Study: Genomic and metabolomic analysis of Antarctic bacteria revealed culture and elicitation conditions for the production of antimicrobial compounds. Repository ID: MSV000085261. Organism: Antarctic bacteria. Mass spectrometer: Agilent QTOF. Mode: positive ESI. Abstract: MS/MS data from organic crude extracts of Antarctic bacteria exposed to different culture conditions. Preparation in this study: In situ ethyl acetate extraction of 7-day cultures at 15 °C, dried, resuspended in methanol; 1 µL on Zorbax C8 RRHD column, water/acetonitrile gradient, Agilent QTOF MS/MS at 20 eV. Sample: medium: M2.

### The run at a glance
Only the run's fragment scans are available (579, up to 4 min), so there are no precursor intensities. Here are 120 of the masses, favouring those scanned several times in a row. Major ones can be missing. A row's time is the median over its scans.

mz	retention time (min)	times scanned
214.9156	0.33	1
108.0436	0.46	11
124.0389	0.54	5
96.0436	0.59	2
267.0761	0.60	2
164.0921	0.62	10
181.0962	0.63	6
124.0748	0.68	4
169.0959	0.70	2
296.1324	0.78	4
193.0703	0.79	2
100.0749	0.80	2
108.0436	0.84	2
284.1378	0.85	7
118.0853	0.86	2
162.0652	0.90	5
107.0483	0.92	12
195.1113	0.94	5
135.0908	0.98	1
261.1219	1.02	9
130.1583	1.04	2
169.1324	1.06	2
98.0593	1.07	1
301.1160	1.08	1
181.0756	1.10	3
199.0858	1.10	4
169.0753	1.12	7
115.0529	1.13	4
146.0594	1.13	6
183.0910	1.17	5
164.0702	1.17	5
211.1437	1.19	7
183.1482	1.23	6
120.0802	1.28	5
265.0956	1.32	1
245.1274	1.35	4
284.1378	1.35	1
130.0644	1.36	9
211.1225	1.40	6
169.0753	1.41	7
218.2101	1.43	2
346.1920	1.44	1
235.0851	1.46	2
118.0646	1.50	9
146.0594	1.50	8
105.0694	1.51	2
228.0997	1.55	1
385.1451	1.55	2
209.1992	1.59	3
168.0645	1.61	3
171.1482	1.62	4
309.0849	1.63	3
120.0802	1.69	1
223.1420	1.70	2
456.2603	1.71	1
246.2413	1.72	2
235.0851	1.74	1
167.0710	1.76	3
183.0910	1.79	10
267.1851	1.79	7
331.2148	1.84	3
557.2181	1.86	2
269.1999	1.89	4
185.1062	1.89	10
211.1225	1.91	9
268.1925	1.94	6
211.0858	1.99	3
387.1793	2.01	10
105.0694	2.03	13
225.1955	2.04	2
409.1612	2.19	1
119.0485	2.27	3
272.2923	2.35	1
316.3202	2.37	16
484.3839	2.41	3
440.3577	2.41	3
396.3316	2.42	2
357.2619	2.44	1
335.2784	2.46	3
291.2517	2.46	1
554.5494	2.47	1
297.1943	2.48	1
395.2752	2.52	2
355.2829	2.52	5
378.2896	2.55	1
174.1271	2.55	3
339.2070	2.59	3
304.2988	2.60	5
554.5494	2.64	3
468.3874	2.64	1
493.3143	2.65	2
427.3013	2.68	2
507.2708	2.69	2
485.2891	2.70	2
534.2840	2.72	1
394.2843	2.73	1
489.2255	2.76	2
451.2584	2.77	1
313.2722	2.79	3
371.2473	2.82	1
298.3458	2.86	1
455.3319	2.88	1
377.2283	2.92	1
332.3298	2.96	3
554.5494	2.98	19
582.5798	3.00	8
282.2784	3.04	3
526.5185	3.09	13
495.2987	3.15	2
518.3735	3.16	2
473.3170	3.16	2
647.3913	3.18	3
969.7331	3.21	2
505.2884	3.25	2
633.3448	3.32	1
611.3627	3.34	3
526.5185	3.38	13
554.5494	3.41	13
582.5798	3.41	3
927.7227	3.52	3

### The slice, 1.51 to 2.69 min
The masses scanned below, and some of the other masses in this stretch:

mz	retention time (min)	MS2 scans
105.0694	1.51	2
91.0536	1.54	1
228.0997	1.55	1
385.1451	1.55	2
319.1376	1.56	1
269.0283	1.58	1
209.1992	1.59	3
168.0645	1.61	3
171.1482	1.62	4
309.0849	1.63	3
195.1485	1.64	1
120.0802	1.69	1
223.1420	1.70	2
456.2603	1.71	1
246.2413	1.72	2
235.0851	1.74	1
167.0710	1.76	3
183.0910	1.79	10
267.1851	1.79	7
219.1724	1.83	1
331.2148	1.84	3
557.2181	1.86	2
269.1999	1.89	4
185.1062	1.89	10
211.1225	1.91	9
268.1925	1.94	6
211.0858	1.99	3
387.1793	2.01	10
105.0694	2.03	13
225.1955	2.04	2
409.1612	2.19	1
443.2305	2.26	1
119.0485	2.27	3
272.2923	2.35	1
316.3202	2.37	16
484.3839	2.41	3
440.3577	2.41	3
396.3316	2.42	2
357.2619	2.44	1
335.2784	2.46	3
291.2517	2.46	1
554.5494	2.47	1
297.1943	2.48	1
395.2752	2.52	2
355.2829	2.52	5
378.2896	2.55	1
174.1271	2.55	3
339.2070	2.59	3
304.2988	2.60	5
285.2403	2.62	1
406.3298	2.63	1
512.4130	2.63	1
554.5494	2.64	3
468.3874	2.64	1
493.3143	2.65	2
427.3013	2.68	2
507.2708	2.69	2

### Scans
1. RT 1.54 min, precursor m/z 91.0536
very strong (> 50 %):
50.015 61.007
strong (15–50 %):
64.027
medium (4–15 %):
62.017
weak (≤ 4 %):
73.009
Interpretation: Best ion formula, uncertain: C7H7+.

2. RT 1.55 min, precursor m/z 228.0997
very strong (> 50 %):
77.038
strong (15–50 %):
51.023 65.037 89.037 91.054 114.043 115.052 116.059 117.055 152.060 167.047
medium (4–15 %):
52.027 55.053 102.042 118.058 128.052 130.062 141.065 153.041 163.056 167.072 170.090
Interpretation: By mass alone: 91.054 C7H7+, 55.053 C4H7+, 51.023 C4H3+. Commonly read as 91.054 (benzyl or tropylium), though other structures fit. No formula scored well. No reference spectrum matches.

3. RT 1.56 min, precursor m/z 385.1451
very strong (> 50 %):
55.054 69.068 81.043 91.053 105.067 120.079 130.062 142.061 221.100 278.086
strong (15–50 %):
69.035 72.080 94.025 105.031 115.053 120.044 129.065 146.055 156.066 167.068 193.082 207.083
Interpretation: By mass alone: 72.080 C4H10N+, 69.035 C4H5O+, 55.054 C4H7+. No formula scored well. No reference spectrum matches.

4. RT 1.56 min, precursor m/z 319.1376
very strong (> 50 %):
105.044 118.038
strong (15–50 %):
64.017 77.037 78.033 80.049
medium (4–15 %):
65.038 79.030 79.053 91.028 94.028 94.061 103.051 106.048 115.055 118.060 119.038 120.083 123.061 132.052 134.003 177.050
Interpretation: No formula scored well. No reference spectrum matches.

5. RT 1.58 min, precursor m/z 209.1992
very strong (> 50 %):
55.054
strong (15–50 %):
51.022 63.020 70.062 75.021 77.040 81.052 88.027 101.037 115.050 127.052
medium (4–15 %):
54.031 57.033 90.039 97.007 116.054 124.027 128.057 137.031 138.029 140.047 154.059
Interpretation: Best ion formula, uncertain: C13H25N2+. A better scan would help confirm this. Some main peaks are unassigned, so the spectrum may be mixed.

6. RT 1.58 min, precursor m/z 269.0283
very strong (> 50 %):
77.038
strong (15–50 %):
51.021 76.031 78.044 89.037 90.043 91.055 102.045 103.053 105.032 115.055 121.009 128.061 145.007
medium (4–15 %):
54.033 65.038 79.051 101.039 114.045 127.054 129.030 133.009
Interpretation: By mass alone: 101.039 C8H5+, 54.033 C3H4N+. No formula scored well. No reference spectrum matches.

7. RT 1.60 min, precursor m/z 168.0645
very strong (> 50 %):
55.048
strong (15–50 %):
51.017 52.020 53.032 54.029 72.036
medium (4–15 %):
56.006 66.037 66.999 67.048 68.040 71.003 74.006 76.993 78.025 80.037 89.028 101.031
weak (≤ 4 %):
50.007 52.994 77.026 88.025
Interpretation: Best ion formula, uncertain: C8H10NO3+. Some main peaks are unassigned, so the spectrum may be mixed.

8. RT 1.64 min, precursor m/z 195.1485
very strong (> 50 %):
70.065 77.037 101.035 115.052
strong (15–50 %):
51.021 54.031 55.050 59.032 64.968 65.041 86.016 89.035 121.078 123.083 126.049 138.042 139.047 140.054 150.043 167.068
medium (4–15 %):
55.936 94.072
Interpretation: Best ion formula, uncertain: C11H19N2O+. Some main peaks are unassigned, so the spectrum may be mixed.

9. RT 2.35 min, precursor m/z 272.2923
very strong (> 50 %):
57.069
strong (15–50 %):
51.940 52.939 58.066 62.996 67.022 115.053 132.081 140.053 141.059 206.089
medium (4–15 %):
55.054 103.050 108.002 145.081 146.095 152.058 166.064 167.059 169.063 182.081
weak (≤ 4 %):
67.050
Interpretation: Best ion formula, uncertain: C17H38NO+. A better scan would help confirm this. Some main peaks are unassigned, so the spectrum may be mixed.

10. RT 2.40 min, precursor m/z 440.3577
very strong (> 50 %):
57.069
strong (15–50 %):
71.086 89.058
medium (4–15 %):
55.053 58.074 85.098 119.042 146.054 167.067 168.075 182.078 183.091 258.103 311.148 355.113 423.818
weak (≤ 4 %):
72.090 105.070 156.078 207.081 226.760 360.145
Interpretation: [M+NH4]+ of C22H46O7; a weak lead is CCCCCCCCCCOCCOCCOCCOCCOCCOCCO or something close to it. A better scan would help confirm this.
Assigned peaks: m/z 55.053 C4H7+ | m/z 57.069 C4H9+ | m/z 71.086 C5H11+ | m/z 89.058 C4H9O2+

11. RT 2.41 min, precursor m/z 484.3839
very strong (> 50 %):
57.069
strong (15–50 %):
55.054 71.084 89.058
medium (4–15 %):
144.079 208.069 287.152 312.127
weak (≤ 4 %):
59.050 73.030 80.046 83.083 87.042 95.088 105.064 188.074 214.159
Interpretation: C24H54NO8+; most likely C24H50O8 as [M+NH4]+. No structure assigned. Likely class: Organooxygen compounds.
Assigned peaks: m/z 55.054 C4H7+ | m/z 57.069 C4H9+ | m/z 71.084 C5H11+ | m/z 89.058 C4H9O2+
Structure candidates for C24H50O8 [M+NH4]+, most likely first: CCCCCCCCCCOCCOCCOCCOCCOCCOCCOCCO, p=50% | CC(C)CCCCCCCOCCOCCOCCOCCOCCOCCOCCO, p=5% | CCCCCCCCOCCOCCOCCOCCOCCOCCOCCOCC, p=4% | not listed, p=41%

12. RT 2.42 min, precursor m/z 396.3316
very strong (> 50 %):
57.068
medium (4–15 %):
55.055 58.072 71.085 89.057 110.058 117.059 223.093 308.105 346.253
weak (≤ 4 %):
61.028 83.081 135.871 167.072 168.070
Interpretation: C20H46NO6+; most likely C20H42O6 as [M+NH4]+. No structure assigned. A better scan would help confirm this.
Assigned peaks: m/z 55.055 C4H7+ | m/z 57.068 C4H9+ | m/z 71.085 C5H11+
Structure candidates for C20H42O6 [M+NH4]+, most likely first: 2-[2-[2-[2-(2-decoxyethoxy)ethoxy]ethoxy]ethoxy]ethanol, CCCCCCCCCCOCCOCCOCCOCCOCCO, p=27% | 2-[2-[12-[2-(2-hydroxyethoxy)ethoxy]dodecoxy]ethoxy]ethanol, OCCOCCOCCCCCCCCCCCCOCCOCCO, p=6% | not listed, p=67%

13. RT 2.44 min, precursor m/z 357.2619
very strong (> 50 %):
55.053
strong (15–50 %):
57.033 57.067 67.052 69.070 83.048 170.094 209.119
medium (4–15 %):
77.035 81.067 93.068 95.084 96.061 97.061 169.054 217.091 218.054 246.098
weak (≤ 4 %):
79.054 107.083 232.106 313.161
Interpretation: C20H37O5+; most likely C20H36O5 as [M+H]+. No structure assigned. A better scan would help confirm this.
Assigned peaks: m/z 55.053 C4H7+ | m/z 57.033 C3H5O+ | m/z 69.070 C5H9+ | m/z 83.048 C5H7O+ | m/z 95.084 C7H11+

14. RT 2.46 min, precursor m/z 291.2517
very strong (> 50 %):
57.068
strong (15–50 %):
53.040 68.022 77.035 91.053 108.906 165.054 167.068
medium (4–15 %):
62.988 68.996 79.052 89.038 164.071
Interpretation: Best ion formula, uncertain: C16H35O4+. A better scan would help confirm this.
Assigned peaks: m/z 53.040 C4H5+ | m/z 57.068 C4H9+ | m/z 91.053 C7H7+

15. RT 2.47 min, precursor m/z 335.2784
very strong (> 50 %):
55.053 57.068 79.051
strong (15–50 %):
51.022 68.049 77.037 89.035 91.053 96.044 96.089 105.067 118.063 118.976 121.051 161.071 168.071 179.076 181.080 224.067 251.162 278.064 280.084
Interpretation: Ion formula C18H39O5+; adduct and structure open. A better scan would help confirm this. Some main peaks are unassigned, so the spectrum may be mixed.

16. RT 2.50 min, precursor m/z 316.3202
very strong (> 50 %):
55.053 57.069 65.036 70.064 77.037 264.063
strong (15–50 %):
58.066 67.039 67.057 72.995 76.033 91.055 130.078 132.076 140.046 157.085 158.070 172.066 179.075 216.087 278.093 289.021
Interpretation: Ion formula C19H42NO2+; adduct and structure open. A better scan would help confirm this. Some main peaks are unassigned, so the spectrum may be mixed.

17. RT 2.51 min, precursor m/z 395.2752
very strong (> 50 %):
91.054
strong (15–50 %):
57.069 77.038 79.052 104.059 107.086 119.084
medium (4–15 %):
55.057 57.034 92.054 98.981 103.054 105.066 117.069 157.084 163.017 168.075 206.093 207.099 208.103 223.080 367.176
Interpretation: Best ion formula, uncertain: C23H39O5+. A better scan would help confirm this.
Assigned peaks: m/z 57.034 C3H5O+ | m/z 57.069 C4H9+ | m/z 77.038 C6H5+ | m/z 79.052 C6H7+ | m/z 91.054 C7H7+ | m/z 103.054 C8H7+ | m/z 107.086 C8H11+ | m/z 117.069 C9H9+ | m/z 119.084 C9H11+ | m/z 157.084 C8H13O3+ | m/z 207.099 C12H15O3+
Structure candidates for C23H38O5 [M+H]+, most likely first: Gemeprost, CCCCC(C)(C)C(O)C=CC1C(O)CC(=O)C1CCCCC=CC(=O)OC, p=18% | not listed, p=82%

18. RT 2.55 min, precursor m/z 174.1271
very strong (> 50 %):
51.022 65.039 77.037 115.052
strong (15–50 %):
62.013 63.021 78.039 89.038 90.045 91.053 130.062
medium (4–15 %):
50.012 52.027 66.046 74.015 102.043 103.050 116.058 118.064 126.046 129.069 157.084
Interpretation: [M+H]+ of C12H15N; best candidate, uncertain: 2,2,4-Trimethyl-1,2-dihydroquinoline, CC1=CC(C)(C)Nc2ccccc21.
Assigned peaks: m/z 51.022 C4H3+ | m/z 63.021 C5H3+ | m/z 65.039 C5H5+ | m/z 77.037 C6H5+ | m/z 89.038 C7H5+ | m/z 91.053 C7H7+ | m/z 115.052 C9H7+ | m/z 118.064 C8H8N+ | m/z 129.069 C10H9+
Structure candidates for C12H15N [M+H]+, most likely first: 2,2,4-Trimethyl-1,2-dihydroquinoline, CC1=CC(C)(C)Nc2ccccc21, p=55% | not listed, p=45%

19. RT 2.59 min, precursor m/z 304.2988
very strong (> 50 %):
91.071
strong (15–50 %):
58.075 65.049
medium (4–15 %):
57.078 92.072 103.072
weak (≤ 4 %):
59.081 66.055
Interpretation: Ion formula C21H38N+; adduct and structure open. Some main peaks are unassigned, so the spectrum may be mixed.

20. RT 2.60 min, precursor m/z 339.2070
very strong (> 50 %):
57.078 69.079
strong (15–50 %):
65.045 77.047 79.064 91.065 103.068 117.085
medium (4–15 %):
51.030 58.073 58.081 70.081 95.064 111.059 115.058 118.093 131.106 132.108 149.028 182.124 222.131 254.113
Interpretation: Best ion formula, uncertain: C21H27N2O2+. A better scan would help confirm this. Some main peaks are unassigned, so the spectrum may be mixed.

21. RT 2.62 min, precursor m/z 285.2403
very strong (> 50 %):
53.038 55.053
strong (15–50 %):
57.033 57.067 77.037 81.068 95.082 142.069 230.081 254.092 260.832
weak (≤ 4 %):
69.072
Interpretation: C17H33O3+; most likely C17H32O3 as [M+H]+. No structure assigned.
Assigned peaks: m/z 53.038 C4H5+ | m/z 55.053 C4H7+ | m/z 57.033 C3H5O+ | m/z 77.037 C6H5+ | m/z 81.068 C6H9+
Structure candidates for C17H32O3 [M+H]+, most likely first: 2-tetradecyloxirane-2-carboxylic acid, CCCCCCCCCCCCCCC1(C(=O)O)CO1, p=15% | not listed, p=85%

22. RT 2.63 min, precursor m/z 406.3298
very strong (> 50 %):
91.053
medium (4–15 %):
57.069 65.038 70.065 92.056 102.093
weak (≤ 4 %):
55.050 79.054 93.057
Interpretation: Best ion formula, uncertain: C25H44NO3+.
Assigned peaks: m/z 57.069 C4H9+ | m/z 65.038 C5H5+ | m/z 70.065 C4H8N+ | m/z 91.053 C7H7+

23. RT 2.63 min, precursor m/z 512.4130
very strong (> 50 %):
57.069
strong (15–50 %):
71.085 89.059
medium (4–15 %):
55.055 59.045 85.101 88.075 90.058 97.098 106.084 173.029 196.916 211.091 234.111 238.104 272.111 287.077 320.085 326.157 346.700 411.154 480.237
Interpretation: [M+NH4]+ of C26H54O8; probably Dodecylheptaglycol, CCCCCCCCCCCCOCCOCCOCCOCCOCCOCCOCCO or a near isomer.
Assigned peaks: m/z 55.055 C4H7+ | m/z 57.069 C4H9+ | m/z 71.085 C5H11+ | m/z 85.101 C6H13+ | m/z 89.059 C4H9O2+

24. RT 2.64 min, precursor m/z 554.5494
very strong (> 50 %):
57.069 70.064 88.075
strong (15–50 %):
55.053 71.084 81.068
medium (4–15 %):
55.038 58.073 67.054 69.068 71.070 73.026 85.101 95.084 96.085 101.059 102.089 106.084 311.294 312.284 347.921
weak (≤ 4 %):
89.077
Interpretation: Best ion formula, uncertain: C35H72NO3+.
Assigned peaks: m/z 55.053 C4H7+ | m/z 57.069 C4H9+ | m/z 67.054 C5H7+ | m/z 69.068 C5H9+ | m/z 71.084 C5H11+ | m/z 81.068 C6H9+ | m/z 85.101 C6H13+ | m/z 95.084 C7H11+ | m/z 101.059 C5H9O2+ | m/z 311.294 C20H39O2+

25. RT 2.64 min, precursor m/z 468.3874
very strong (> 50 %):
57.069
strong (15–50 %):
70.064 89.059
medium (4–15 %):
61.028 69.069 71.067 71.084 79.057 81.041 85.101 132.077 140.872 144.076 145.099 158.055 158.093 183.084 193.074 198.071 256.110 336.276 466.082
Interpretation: Best ion formula, uncertain: C24H54NO7+.
Assigned peaks: m/z 57.069 C4H9+ | m/z 61.028 C2H5O2+ | m/z 69.069 C5H9+ | m/z 71.084 C5H11+ | m/z 85.101 C6H13+ | m/z 183.084 C6H15O6+ | m/z 336.276 C17H38NO5+

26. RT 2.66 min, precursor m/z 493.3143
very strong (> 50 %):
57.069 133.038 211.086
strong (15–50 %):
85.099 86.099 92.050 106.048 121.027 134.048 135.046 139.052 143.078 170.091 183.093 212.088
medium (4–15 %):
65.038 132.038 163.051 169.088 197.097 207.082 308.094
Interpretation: By mass alone: 106.048 C3H8NO3+, 92.050 C6H6N+, 57.069 C4H9+. No formula scored well. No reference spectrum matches.

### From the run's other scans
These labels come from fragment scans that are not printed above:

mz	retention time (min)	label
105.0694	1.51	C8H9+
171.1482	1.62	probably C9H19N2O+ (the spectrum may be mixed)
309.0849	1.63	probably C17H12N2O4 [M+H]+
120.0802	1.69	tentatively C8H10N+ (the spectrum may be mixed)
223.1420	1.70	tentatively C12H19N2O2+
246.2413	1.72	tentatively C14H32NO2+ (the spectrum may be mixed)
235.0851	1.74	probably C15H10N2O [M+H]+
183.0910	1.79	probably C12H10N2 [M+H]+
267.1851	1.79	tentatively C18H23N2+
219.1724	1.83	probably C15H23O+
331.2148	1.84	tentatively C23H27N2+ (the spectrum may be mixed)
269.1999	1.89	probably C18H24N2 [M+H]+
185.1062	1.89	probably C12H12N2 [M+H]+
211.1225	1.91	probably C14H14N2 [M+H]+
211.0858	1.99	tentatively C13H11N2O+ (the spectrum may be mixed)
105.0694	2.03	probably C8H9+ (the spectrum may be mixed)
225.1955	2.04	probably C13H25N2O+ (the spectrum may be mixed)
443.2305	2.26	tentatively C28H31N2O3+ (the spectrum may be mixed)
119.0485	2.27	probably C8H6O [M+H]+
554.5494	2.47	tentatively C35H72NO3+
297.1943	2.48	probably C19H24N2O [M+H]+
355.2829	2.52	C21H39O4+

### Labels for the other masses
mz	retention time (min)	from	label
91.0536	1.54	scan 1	tentatively C7H7+
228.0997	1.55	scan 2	unlabelled
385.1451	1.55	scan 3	unlabelled
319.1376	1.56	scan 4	unlabelled
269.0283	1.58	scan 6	unlabelled
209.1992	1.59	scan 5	tentatively C13H25N2+ (the spectrum may be mixed)
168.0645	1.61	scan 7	tentatively C8H10NO3+ (the spectrum may be mixed)
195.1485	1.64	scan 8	tentatively C11H19N2O+ (the spectrum may be mixed)
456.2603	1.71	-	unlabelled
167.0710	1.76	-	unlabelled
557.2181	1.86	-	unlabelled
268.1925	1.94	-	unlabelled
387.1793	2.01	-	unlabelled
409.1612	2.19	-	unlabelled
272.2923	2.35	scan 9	tentatively C17H38NO+ (the spectrum may be mixed)
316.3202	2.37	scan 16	probably C19H42NO2+ (the spectrum may be mixed)
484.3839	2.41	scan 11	probably C24H50O8 [M+NH4]+
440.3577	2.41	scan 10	tentatively CCCCCCCCCCOCCOCCOCCOCCOCCOCCO or an isomer, C22H46O7 [M+NH4]+, usually a lab contaminant
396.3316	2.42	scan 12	probably C20H42O6 [M+NH4]+
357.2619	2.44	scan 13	probably C20H36O5 [M+H]+
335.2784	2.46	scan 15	probably C18H39O5+ (the spectrum may be mixed)
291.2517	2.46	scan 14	tentatively C16H35O4+
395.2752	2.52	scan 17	tentatively C23H39O5+
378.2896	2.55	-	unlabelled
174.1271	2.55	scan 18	tentatively 2,2,4-Trimethyl-1,2-dihydroquinoline, C12H15N [M+H]+, usually a lab contaminant
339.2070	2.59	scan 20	tentatively C21H27N2O2+ (the spectrum may be mixed)
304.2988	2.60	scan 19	probably C21H38N+ (the spectrum may be mixed)
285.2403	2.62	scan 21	probably C17H32O3 [M+H]+
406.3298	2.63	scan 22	tentatively C25H44NO3+
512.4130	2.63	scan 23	likely Dodecylheptaglycol or an isomer, C26H54O8 [M+NH4]+, usually a lab contaminant
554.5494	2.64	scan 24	tentatively C35H72NO3+
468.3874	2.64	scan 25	tentatively C24H54NO7+
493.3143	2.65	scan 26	unlabelled
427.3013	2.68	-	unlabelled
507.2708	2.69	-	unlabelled